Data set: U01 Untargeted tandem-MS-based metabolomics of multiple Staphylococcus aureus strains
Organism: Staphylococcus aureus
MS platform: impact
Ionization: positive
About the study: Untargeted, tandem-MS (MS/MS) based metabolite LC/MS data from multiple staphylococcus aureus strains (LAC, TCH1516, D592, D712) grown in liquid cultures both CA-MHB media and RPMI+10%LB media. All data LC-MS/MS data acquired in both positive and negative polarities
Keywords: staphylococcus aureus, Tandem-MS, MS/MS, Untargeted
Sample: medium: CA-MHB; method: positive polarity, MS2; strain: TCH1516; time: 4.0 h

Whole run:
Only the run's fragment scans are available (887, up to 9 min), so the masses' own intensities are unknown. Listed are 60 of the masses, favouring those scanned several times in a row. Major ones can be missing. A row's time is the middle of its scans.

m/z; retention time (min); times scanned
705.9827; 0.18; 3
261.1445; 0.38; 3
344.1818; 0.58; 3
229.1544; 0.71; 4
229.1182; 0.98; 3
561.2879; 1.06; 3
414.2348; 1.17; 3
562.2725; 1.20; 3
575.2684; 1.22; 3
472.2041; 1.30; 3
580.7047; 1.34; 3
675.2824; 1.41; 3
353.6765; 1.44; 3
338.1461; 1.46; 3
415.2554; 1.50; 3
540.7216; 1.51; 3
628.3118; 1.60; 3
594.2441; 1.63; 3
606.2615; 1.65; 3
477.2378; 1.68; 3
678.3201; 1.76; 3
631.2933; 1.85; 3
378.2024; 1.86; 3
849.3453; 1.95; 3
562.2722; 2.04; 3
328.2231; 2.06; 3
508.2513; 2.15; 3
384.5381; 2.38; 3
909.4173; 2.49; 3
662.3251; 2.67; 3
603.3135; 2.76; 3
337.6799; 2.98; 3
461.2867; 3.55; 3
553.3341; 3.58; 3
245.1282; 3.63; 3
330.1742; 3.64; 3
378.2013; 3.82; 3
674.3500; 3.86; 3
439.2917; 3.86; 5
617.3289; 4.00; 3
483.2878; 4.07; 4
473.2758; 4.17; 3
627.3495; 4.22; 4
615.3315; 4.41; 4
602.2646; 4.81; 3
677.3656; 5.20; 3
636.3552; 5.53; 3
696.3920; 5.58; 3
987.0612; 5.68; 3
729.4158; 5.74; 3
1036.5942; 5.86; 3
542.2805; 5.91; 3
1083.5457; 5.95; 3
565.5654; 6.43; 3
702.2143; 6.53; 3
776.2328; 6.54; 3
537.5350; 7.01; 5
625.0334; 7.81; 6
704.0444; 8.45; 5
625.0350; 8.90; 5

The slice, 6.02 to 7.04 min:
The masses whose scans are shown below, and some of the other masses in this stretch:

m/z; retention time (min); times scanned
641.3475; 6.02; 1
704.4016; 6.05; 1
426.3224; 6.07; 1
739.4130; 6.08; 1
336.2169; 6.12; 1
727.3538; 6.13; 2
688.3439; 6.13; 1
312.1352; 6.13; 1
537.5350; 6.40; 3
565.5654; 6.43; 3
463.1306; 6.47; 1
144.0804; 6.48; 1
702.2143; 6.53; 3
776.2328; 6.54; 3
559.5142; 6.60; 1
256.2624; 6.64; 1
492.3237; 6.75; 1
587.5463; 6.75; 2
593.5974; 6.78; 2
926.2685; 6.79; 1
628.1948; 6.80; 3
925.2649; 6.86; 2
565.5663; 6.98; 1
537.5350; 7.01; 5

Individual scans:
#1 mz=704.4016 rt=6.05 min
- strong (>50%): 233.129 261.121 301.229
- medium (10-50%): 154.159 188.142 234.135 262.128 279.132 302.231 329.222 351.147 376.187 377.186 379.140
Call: Ion C39H54N5O7+, likely [M+H]+ of C39H53N5O7; structure open. (p = 0.80).
Annotated peaks: 154.159 = C10H20N+ | 188.142 = C13H18N+ | 233.129 = C13H17N2O2+ | 279.132 = C14H19N2O4+ | 351.147 = C24H19N2O+

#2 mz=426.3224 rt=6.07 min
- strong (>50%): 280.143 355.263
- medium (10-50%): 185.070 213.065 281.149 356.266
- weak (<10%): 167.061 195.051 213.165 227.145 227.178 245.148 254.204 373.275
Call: Tentative composition C24H44NO5+. Some main peaks are unassigned, so the spectrum may be mixed.

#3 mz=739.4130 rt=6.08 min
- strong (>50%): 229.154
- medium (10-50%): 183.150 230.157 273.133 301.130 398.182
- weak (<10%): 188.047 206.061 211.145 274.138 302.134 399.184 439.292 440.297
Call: Ion C37H55N8O8+, likely [M+H]+ of C37H54N8O8; structure open. (p = 0.82). Class: Carboxylic acids and derivatives.
Annotated peaks: 183.150 = C10H19N2O+ | 229.154 = C11H21N2O3+

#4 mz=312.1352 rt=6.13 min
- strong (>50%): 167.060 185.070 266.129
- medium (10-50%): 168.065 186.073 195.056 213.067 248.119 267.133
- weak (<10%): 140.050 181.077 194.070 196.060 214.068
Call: [M+H]+ of C17H17N3O3; best candidate, uncertain: CC(C)C(NC(=O)c1cc2c(cn1)[nH]c1ccccc12)C(=O)O. (p = 0.58).
Annotated peaks: 167.060 = C11H7N2+ | 185.070 = C11H9N2O+ | 195.056 = C12H7N2O+ | 266.129 = C16H16N3O+ (loss of CH2O2)
Candidates for C17H17N3O3 [M+H]+, with the chance of each: 0.58 CC(C)C(NC(=O)c1cc2c(cn1)[nH]c1ccccc12)C(=O)O | 0.05 CC(C)C(NC(=O)c1nccc2c1[nH]c1ccccc12)C(=O)O (in silico) | 0.37 not listed

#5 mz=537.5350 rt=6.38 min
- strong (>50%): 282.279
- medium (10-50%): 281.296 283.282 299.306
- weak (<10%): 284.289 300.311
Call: [M+H]+ of C34H68N2O2; a weak lead is N-[2-(hexadecanoylamino)ethyl]hexadecanamide, CCCCCCCCCCCCCCCC(=O)NCCNC(=O)CCCCCCCCCCCCCCC or something close to it. (p = 0.67). Class: Fatty Acyls.
Annotated peaks: 281.296 = C18H37N2+ | 282.279 = C18H36NO+ | 299.306 = C18H39N2O+

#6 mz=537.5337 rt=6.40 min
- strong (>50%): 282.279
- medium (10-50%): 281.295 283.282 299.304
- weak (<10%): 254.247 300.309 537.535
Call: [M+H]+ of C34H68N2O2; a weak lead is N-[2-(hexadecanoylamino)ethyl]hexadecanamide, CCCCCCCCCCCCCCCC(=O)NCCNC(=O)CCCCCCCCCCCCCCC or something close to it. (p = 0.68).
Annotated peaks: 281.295 = C18H37N2+ | 282.279 = C18H36NO+ | 299.304 = C18H39N2O+ | 537.535 = C34H69N2O2+ (precursor)

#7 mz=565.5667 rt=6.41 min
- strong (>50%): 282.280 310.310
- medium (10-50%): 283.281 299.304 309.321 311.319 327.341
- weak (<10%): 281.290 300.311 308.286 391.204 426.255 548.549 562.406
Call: Likely N-[2-(hexadecanoylamino)ethyl]octadecanamide, CCCCCCCCCCCCCCCCCC(=O)NCCNC(=O)CCCCCCCCCCCCCCC or a close isomer (C36H72N2O2, [M+H]+). (p = 0.73).
Annotated peaks: 282.280 = C18H36NO+ | 299.304 = C18H39N2O+ | 310.310 = C20H40NO+

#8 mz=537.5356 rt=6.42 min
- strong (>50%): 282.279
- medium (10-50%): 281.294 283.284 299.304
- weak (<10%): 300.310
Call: [M+H]+ of C34H68N2O2; a weak lead is N-[2-(hexadecanoylamino)ethyl]hexadecanamide, CCCCCCCCCCCCCCCC(=O)NCCNC(=O)CCCCCCCCCCCCCCC or something close to it. (p = 0.68). Class: Fatty Acyls.
Annotated peaks: 281.294 = C18H37N2+ | 282.279 = C18H36NO+ | 299.304 = C18H39N2O+

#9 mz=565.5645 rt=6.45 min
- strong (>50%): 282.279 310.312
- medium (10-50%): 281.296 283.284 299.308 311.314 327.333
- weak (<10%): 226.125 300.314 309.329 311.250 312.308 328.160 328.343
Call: Likely N-[2-(hexadecanoylamino)ethyl]octadecanamide, CCCCCCCCCCCCCCCCCC(=O)NCCNC(=O)CCCCCCCCCCCCCCC or a close isomer (C36H72N2O2, [M+H]+). (p = 0.73).
Annotated peaks: 281.296 = C18H37N2+ | 282.279 = C18H36NO+ | 310.312 = C20H40NO+ | 327.333 = C20H43N2O+

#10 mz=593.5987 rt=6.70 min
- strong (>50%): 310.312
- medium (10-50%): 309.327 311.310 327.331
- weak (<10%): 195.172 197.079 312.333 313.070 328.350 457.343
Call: Tentative composition C38H77N2O2+. This scan alone may not settle the call.

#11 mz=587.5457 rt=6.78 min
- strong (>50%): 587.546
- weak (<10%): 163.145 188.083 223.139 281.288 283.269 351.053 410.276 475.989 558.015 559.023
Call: Ion formula C36H72N2NaO2+; adduct and structure open. This ion alone may not settle the call.

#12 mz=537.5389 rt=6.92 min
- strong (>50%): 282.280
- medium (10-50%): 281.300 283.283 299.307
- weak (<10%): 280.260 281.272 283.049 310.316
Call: [M+H]+ of C34H68N2O2; a weak lead is N-[2-(hexadecanoylamino)ethyl]hexadecanamide, CCCCCCCCCCCCCCCC(=O)NCCNC(=O)CCCCCCCCCCCCCCC or something close to it. (p = 0.64). Class: Fatty Acyls.
Annotated peaks: 282.280 = C18H36NO+ | 299.307 = C18H39N2O+

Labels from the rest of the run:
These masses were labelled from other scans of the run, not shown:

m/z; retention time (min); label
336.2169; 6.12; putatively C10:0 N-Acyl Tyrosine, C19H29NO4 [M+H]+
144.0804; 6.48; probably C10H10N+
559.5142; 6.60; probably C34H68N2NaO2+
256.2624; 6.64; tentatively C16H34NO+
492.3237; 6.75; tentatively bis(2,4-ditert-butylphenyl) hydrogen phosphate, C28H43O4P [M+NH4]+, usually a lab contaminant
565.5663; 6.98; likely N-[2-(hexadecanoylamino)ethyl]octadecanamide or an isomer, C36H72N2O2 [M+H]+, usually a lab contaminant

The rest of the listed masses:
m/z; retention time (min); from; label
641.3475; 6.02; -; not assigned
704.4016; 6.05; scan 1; probably C39H53N5O7 [M+H]+
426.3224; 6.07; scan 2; tentatively C24H44NO5+ (the spectrum may be mixed)
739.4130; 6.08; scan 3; probably C37H54N8O8 [M+H]+
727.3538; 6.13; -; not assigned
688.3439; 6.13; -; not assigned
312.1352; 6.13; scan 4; tentatively CC(C)C(NC(=O)c1cc2c(cn1)[nH]c1ccccc12)C(=O)O, C17H17N3O3 [M+H]+
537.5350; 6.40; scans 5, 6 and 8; tentatively N-[2-(hexadecanoylamino)ethyl]hexadecanamide or an isomer, C34H68N2O2 [M+H]+, usually a lab contaminant
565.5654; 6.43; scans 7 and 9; likely N-[2-(hexadecanoylamino)ethyl]octadecanamide or an isomer, C36H72N2O2 [M+H]+, usually a lab contaminant
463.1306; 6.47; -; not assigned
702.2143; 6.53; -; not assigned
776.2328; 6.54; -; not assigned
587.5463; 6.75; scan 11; probably C36H72N2NaO2+
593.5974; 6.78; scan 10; tentatively C38H77N2O2+
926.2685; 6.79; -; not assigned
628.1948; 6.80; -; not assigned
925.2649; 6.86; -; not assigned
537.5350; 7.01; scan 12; tentatively N-[2-(hexadecanoylamino)ethyl]hexadecanamide or an isomer, C34H68N2O2 [M+H]+, usually a lab contaminant